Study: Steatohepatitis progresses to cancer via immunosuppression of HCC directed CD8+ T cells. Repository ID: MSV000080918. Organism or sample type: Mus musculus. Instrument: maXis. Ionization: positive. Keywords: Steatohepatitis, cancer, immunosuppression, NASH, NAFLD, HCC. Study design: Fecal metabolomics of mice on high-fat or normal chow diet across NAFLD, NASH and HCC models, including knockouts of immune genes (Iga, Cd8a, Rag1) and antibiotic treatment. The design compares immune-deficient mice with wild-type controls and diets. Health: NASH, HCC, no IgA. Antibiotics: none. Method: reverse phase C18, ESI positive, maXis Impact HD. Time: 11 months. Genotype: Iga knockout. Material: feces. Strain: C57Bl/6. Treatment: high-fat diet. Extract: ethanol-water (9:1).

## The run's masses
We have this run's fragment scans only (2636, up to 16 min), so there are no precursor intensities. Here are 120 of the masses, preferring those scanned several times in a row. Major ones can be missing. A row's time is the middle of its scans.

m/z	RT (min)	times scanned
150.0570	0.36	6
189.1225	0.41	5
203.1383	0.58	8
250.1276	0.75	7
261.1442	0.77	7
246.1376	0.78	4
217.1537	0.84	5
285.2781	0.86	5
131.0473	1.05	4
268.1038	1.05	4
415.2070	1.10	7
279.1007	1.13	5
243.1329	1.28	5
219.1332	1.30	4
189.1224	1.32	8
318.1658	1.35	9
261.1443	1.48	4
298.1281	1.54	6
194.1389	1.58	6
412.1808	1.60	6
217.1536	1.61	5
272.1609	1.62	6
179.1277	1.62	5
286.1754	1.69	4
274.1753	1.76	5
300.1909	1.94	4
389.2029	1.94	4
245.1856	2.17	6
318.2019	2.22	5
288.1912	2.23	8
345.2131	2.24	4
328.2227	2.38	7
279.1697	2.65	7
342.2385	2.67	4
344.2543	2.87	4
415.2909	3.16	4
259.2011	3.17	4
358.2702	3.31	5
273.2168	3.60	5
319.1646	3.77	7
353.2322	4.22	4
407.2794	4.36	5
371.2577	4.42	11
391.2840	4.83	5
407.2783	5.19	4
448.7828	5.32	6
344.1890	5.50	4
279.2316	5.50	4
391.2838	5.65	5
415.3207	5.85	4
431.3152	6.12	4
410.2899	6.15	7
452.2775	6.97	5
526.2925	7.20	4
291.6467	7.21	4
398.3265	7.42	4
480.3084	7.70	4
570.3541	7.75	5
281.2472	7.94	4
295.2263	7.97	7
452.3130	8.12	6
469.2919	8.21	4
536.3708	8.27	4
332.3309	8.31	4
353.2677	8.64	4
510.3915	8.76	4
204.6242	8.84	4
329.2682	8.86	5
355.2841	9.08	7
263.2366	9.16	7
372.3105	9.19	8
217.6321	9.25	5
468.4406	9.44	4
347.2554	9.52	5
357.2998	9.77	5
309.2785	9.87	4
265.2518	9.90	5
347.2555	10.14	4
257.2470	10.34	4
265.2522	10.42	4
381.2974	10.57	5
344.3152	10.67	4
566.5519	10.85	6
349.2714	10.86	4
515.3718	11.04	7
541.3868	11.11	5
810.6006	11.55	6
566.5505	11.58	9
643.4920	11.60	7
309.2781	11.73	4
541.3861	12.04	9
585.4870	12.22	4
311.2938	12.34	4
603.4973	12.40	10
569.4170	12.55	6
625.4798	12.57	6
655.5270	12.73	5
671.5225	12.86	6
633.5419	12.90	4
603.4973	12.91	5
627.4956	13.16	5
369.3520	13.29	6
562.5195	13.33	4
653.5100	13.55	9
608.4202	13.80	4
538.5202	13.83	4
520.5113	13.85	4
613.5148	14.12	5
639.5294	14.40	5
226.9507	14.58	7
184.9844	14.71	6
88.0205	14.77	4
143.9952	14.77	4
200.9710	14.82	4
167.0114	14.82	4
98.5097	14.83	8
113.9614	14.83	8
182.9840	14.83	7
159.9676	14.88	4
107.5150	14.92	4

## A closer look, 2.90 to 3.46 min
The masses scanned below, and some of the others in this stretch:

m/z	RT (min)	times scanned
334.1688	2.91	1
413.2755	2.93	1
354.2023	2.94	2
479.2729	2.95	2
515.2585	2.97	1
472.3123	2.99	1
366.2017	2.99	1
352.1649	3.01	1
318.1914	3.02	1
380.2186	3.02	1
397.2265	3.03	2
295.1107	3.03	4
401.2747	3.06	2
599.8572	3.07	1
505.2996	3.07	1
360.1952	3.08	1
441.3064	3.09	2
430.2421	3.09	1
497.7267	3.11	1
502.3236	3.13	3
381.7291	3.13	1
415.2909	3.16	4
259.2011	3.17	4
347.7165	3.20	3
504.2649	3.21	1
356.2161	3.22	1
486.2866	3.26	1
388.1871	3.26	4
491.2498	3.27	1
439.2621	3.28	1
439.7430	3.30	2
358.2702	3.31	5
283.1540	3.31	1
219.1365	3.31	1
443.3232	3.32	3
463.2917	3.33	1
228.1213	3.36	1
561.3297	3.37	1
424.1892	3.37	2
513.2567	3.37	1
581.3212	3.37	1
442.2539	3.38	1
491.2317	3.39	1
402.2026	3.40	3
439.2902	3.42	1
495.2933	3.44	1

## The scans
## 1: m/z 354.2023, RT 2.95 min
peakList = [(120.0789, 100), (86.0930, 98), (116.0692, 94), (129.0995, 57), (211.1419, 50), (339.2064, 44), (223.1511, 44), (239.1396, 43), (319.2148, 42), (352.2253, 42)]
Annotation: Ion formula probably C17H28N3O5+.

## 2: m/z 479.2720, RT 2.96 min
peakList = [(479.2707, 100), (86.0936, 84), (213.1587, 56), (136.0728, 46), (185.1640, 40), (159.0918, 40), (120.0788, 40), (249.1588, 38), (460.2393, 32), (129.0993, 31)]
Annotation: No confident formula. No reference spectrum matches.

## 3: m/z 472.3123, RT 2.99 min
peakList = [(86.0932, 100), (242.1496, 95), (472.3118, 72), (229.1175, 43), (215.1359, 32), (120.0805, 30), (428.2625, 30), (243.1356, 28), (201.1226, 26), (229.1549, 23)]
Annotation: Ion formula probably C22H42N5O6+. This spectrum alone may not be enough to confirm it. (p = 0.60).
Peak assignments: 120.0805: C8H10N+; 201.1226: C9H17N2O3+; 229.1175: C10H17N2O4+; 229.1549: C11H21N2O3+; 242.1496: C11H20N3O3+; 428.2625: C20H36N4O6+•; 472.3118: C22H42N5O6+ precursor

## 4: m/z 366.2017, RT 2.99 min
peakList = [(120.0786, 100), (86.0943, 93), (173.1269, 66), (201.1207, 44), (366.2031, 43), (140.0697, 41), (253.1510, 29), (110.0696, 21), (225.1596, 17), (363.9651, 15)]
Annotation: Likely formula C18H27N3O5 ([M+H]+, ion C18H28N3O5+). (p = 0.92). Class: Polypeptides.
Candidates for C18H27N3O5 [M+H]+, with the chance of each: 0.08 Ser-Leu-Phe, CC(C)CC(NC(=O)C(N)CO)C(=O)NC(Cc1ccccc1)C(=O)O; 0.05 Ser-Ile-Phe, CCC(C)C(NC(=O)C(N)CO)C(=O)NC(Cc1ccccc1)C(=O)O; 0.87 other
Peak assignments: 140.0697: C7H10NO2+; 173.1269: C8H17N2O2+; 225.1596: C12H21N2O2+; 366.2031: C18H28N3O5+ precursor

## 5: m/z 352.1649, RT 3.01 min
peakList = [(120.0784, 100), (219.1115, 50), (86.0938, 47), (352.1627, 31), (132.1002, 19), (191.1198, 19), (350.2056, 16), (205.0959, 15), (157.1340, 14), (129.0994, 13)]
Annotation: [M+H]+ of C20H21N3O3; probably H-phe-trp-oh, NC(Cc1ccccc1)C(=O)NC(Cc1c[nH]c2ccccc12)C(=O)O or a near isomer. (p = 0.86). Class: Carboxylic acids and derivatives. This scan alone may not settle the call.
Peak assignments: 205.0959: C11H13N2O2+; 219.1115: C12H15N2O2+; 352.1627: C20H22N3O3+ precursor

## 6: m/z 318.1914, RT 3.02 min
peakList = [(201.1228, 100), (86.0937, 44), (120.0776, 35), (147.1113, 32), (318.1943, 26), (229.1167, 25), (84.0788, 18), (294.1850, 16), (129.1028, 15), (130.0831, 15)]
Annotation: Ion formula probably C15H28NO6+. Another ion of the same compound would help confirm this. Some main peaks are unassigned, so the spectrum may be mixed.

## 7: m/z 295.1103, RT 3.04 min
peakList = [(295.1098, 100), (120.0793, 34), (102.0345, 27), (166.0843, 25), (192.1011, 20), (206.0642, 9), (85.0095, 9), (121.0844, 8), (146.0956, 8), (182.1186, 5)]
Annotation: Ion formula probably C14H19N2O3S+. This scan alone may not settle the call.

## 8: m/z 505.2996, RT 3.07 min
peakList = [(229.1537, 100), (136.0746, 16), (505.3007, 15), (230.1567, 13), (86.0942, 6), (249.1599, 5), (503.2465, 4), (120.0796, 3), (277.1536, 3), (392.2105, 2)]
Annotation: Tentatively CCC(C)C(NC(=O)C1CCCN1C(=O)C(NC(=O)C(N)Cc1ccc(O)cc1)C(C)CC)C(=O)O or a related isomer (C26H40N4O6, [M+H]+). (p = 0.53). Class: Polypeptides.
Candidates for C26H40N4O6 [M+H]+, with the chance of each: 0.38 CCC(C)C(NC(=O)C1CCCN1C(=O)C(NC(=O)C(N)Cc1ccc(O)cc1)C(C)CC)C(=O)O; 0.03 CCC(C)C(NC(=O)C1CCCN1C(=O)C(CC(C)C)NC(=O)C(N)Cc1ccc(O)cc1)C(=O)O (in silico); 0.03 CCC(C)C(NC(=O)C(N)Cc1ccc(O)cc1)C(=O)N1CCCC1C(=O)NC(CC(C)C)C(=O)O (in silico); 0.56 other
Peak assignments: 136.0746: C8H10NO+; 229.1537: C11H21N2O3+; 249.1599: C14H21N2O2+; 505.3007: C26H41N4O6+ precursor

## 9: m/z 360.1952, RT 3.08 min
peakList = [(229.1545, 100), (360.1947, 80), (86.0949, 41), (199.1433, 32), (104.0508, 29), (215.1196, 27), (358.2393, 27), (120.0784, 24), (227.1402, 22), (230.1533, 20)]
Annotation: Ion formula probably C16H30N3O4S+. This scan alone may not settle the call. (p = 0.67).
Candidates for C16H29N3O4S [M+H]+, with the chance of each: 0.24 Met-Pro-Ile, CCC(C)C(NC(=O)C1CCCN1C(=O)C(N)CCSC)C(=O)O; 0.05 Met-Pro-Leu, CSCCC(N)C(=O)N1CCCC1C(=O)NC(CC(C)C)C(=O)O; 0.71 other
Peak assignments: 199.1433: C10H19N2O2+; 215.1196: C10H19N2OS+; 227.1402: C14H17N3+•; 229.1545: C11H21N2O3+; 230.1533: C15H20NO+; 360.1947: C16H30N3O4S+ precursor

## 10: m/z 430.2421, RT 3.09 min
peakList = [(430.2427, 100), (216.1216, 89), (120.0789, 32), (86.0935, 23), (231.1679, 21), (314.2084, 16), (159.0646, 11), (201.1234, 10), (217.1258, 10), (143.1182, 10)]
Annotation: [M+H]+ of C21H35NO8; best candidate, uncertain: COC(=O)CCC(=O)OCCN1C(C)(C)CC(OC(=O)CCC(=O)OC)CC1(C)C. (p = 0.60). Class: Carboxylic acids and derivatives. This scan alone may not settle the call.
Candidates for C21H35NO8 [M+H]+, with the chance of each: 0.60 COC(=O)CCC(=O)OCCN1C(C)(C)CC(OC(=O)CCC(=O)OC)CC1(C)C; 0.40 other
Peak assignments: 159.0646: C7H11O4+; 216.1216: C10H18NO4+; 314.2084: C20H28NO2+; 430.2427: C21H36NO8+ precursor

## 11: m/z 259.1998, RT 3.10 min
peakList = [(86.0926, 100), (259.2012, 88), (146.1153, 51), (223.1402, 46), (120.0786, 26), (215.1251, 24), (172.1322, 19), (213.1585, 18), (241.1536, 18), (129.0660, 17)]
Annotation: Ion formula probably C13H27N2O3+. This scan alone may not settle the call. Some main peaks are unassigned, so the spectrum may be mixed.

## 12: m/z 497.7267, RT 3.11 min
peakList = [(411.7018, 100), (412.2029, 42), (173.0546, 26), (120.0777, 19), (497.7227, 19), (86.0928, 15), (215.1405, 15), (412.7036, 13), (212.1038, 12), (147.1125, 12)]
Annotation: Low-mass fragments fit 173.0546 C6H9N2O4+. No confident formula. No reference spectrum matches.

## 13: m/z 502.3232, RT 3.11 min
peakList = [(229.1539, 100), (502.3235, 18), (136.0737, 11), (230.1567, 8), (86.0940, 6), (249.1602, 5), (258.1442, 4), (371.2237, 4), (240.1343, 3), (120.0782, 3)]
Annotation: Ion formula probably C23H44N5O7+. This scan alone may not settle the call. (p = 0.73).
Peak assignments: 136.0737: C6H8N4+•; 229.1539: C11H21N2O3+; 249.1602: C14H21N2O2+; 502.3235: C23H44N5O7+ precursor

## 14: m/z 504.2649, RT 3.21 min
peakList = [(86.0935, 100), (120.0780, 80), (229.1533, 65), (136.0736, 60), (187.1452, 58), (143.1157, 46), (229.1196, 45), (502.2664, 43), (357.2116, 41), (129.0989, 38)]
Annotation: No confident formula. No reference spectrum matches.

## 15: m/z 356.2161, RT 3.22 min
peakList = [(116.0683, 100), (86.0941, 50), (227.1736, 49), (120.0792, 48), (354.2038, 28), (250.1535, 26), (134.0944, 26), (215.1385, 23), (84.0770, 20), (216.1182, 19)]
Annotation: Ion formula probably C17H30N3O5+. This scan alone may not settle the call.

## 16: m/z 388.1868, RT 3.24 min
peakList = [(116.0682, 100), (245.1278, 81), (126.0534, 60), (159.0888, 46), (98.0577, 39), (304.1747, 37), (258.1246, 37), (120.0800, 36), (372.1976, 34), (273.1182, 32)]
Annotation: Likely formula C20H25N3O5 ([M+H]+, ion C20H26N3O5+). (p = 0.79).
Peak assignments: 120.0800: C8H10N+; 126.0534: C6H8NO2+; 245.1278: C14H17N2O2+; 258.1246: C16H18O3+•

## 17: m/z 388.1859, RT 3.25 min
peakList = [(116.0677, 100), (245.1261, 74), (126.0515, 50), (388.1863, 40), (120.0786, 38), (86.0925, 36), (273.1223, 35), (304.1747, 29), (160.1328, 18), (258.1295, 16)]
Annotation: Composition C20H26N3O5+; not identified further. This scan alone may not settle the call.

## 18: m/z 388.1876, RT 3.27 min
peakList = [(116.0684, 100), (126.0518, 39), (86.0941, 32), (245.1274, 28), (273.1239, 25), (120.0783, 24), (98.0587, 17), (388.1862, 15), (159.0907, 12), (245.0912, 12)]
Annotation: Composition C20H26N3O5+; not identified further. This scan alone may not settle the call.

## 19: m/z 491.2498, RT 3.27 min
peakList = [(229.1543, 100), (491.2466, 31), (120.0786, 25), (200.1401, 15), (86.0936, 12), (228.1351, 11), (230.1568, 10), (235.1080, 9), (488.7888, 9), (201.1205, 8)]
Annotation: Likely formula C24H34N4O7 ([M+H]+, ion C24H35N4O7+). (p = 0.85).
Candidates for C24H34N4O7 [M+H]+, with the chance of each: 0.12 CCC(C)C(NC(=O)C1CCCN1C(=O)C(Cc1ccccc1)NC(=O)C(N)CC(=O)O)C(=O)O (in silico); 0.03 CC(C)CC(NC(=O)C1CCCN1C(=O)C(Cc1ccccc1)NC(=O)C(N)CC(=O)O)C(=O)O (in silico); 0.85 other
Peak assignments: 229.1543: C11H21N2O3+; 235.1080: C12H15N2O3+; 491.2466: C24H35N4O7+ precursor

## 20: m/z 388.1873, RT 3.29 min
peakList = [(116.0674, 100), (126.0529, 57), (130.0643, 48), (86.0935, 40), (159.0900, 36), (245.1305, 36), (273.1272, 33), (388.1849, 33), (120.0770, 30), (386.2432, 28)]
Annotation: Composition C20H26N3O5+; not identified further. This scan alone may not settle the call.

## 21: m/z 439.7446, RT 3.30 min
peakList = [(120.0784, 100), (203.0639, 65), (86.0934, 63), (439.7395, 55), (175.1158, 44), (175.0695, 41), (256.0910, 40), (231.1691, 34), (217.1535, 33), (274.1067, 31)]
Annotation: No confident formula. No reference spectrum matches.

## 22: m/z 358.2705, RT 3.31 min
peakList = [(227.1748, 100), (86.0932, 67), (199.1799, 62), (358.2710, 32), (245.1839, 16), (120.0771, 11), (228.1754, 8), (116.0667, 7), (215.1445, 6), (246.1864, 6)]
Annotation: Likely formula C18H35N3O4 ([M+H]+, ion C18H36N3O4+). This scan alone may not settle the call. (p = 0.93).
Peak assignments: 120.0771: C3H10N3O2+; 199.1799: C11H23N2O+; 227.1748: C12H23N2O2+; 245.1839: C12H25N2O3+; 358.2710: C18H36N3O4+ precursor

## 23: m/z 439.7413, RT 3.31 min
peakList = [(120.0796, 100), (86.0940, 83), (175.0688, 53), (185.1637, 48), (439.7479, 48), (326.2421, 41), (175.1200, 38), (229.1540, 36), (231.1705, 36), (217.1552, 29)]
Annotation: Low-mass fragments fit 120.0796 C8H10N+. Often a marker: 120.0796 (phenylalanine immonium); isomers are possible. No confident formula. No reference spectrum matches.

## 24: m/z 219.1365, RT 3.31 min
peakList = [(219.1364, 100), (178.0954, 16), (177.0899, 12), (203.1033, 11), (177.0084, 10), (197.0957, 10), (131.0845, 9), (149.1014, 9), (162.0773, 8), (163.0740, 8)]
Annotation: Composition C14H19O2+; not identified further. This scan alone may not settle the call.

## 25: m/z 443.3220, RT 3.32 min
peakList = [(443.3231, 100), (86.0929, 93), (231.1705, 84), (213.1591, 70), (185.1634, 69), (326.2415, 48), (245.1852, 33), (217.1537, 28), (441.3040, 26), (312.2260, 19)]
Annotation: Likely formula C22H42N4O5 ([M+H]+, ion C22H43N4O5+). (p = 0.94).
Peak assignments: 185.1634: C10H21N2O+; 213.1591: C11H21N2O2+; 217.1537: C10H21N2O3+; 231.1705: C11H23N2O3+; 245.1852: C12H25N2O3+; 312.2260: C16H30N3O3+; 326.2415: C17H32N3O3+; 443.3231: C22H43N4O5+ precursor

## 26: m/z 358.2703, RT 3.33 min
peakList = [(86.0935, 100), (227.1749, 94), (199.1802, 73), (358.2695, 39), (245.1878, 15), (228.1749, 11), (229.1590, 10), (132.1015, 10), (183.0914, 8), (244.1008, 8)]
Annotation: Composition C18H36N3O4+; not identified further. (p = 1.00).
Peak assignments: 132.1015: C6H14NO2+; 183.0914: C12H11N2+; 199.1802: C11H23N2O+; 227.1749: C12H23N2O2+; 228.1749: C16H22N+; 229.1590: C16H21O+; 358.2695: C18H36N3O4+ precursor

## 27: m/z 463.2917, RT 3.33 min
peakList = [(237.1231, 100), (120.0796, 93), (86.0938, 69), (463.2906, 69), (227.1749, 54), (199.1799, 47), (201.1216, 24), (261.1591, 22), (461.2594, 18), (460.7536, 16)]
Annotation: Likely formula C24H38N4O5 ([M+H]+, ion C24H39N4O5+). (p = 0.97). Class: Polypeptides.
Peak assignments: 120.0796: C8H10N+; 199.1799: C11H23N2O+; 201.1216: C9H17N2O3+; 227.1749: C12H23N2O2+; 237.1231: C12H17N2O3+; 261.1591: C15H21N2O2+; 463.2906: C24H39N4O5+ precursor

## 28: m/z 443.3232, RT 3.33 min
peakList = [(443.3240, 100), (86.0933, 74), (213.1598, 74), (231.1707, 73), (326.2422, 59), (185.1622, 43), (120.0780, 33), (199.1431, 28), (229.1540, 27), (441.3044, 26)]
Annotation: Likely formula C22H42N4O5 ([M+H]+, ion C22H43N4O5+). (p = 0.93).
Peak assignments: 199.1431: C10H19N2O2+; 213.1598: C11H21N2O2+; 229.1540: C11H21N2O3+; 231.1707: C11H23N2O3+; 326.2422: C17H32N3O3+; 443.3240: C22H43N4O5+ precursor

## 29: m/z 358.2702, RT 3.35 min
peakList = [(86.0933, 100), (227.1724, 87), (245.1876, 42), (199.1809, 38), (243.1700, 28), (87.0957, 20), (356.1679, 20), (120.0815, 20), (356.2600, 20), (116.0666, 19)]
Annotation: Composition C18H36N3O4+; not identified further. Some main peaks are unassigned, so the spectrum may be mixed.

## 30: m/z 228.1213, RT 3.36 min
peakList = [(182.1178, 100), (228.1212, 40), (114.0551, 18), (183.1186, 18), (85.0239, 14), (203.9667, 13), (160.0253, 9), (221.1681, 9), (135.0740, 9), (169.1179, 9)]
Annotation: Likely formula C11H17NO4 ([M+H]+, ion C11H18NO4+). This scan alone may not settle the call. (p = 0.86).
Candidates for C11H17NO4 [M+H]+, with the chance of each: 0.12 2-(2,6-dioxopiperidin-1-yl)-4-methylpentanoic acid, CC(C)CC(C(=O)O)N1C(=O)CCCC1=O; 0.11 2-(2,6-dioxopiperidin-1-yl)-3-methylpentanoic acid, CCC(C)C(C(=O)O)N1C(=O)CCCC1=O; 0.06 2-(2,6-dioxopiperidin-1-yl)hexanoic acid, CCCCC(C(=O)O)N1C(=O)CCCC1=O; 0.71 other
Peak assignments: 114.0551: C5H8NO2+; 182.1178: C10H16NO2+ loss of CH2O2; 228.1212: C11H18NO4+ precursor

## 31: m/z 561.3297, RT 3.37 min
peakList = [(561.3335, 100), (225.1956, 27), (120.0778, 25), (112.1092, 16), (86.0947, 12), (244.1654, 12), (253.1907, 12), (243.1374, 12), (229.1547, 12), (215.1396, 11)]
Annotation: No confident formula. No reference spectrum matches.

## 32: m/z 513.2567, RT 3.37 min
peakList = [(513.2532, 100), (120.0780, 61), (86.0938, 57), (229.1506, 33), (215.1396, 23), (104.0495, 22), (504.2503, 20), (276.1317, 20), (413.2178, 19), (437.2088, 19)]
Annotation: Low-mass fragments fit 104.0495 C7H6N+. No confident formula. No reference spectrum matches.

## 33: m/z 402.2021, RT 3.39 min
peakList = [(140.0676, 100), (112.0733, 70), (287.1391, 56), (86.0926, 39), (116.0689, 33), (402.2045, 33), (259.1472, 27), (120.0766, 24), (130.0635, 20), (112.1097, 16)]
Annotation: Likely formula C21H27N3O5 ([M+H]+, ion C21H28N3O5+).

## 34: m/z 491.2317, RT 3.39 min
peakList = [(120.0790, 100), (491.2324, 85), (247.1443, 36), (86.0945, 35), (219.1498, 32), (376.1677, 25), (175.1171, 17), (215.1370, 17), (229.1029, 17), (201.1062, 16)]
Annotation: Likely formula C24H34N4O5S ([M+H]+, ion C24H35N4O5S+).

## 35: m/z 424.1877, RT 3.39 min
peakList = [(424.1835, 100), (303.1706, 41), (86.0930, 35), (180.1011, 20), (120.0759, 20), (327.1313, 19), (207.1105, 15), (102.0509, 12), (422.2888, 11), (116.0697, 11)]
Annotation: Low-mass fragments fit 116.0697 C5H10NO2+. No confident formula. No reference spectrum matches.

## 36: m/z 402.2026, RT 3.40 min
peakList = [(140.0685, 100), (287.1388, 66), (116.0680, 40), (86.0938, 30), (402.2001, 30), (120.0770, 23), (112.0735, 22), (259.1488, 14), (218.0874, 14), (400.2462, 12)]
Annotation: Ion formula probably C21H28N3O5+. This scan alone may not settle the call.

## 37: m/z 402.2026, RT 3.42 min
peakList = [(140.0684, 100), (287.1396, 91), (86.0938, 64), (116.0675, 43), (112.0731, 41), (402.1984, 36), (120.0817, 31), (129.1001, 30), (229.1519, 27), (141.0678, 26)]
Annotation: Ion formula probably C21H28N3O5+. This scan alone may not settle the call.

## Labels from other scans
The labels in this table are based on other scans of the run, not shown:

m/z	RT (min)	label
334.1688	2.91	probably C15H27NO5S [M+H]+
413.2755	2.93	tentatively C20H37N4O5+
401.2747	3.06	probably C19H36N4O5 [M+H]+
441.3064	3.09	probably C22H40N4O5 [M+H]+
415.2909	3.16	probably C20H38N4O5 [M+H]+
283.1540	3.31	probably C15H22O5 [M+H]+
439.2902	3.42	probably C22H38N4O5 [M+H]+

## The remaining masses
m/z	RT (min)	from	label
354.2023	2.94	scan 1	tentatively C17H28N3O5+
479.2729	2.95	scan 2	unlabelled
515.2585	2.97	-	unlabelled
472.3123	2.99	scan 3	tentatively C22H42N5O6+
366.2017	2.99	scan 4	probably C18H27N3O5 [M+H]+
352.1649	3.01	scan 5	likely H-phe-trp-oh or an isomer, C20H21N3O3 [M+H]+
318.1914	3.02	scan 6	tentatively C15H28NO6+ (the spectrum may be mixed)
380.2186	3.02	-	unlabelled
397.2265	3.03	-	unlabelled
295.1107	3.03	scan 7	tentatively C14H19N2O3S+
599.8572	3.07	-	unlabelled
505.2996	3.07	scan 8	tentatively CCC(C)C(NC(=O)C1CCCN1C(=O)C(NC(=O)C(N)Cc1ccc(O)cc1)C(C)CC)C(=O)O or an isomer, C26H40N4O6 [M+H]+
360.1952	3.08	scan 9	tentatively C16H30N3O4S+
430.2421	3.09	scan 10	tentatively COC(=O)CCC(=O)OCCN1C(C)(C)CC(OC(=O)CCC(=O)OC)CC1(C)C, C21H35NO8 [M+H]+, usually a lab contaminant
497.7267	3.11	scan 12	unlabelled
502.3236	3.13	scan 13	tentatively C23H44N5O7+
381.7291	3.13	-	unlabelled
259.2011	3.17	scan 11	tentatively C13H27N2O3+ (the spectrum may be mixed)
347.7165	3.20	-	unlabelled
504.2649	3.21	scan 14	unlabelled
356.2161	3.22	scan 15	tentatively C17H30N3O5+
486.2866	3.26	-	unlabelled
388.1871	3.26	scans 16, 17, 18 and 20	probably C20H25N3O5 [M+H]+
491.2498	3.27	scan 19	probably C24H34N4O7 [M+H]+
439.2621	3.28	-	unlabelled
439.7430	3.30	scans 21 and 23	unlabelled
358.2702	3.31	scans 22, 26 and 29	probably C18H35N3O4 [M+H]+
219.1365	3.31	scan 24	probably C14H19O2+
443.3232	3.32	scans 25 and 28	probably C22H42N4O5 [M+H]+
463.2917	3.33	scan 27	probably C24H38N4O5 [M+H]+
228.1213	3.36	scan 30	probably C11H17NO4 [M+H]+
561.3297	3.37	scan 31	unlabelled
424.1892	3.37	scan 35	unlabelled
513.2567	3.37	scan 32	unlabelled
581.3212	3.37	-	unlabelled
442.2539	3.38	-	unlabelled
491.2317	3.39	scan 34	probably C24H34N4O5S [M+H]+
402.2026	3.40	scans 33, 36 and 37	probably C21H27N3O5 [M+H]+
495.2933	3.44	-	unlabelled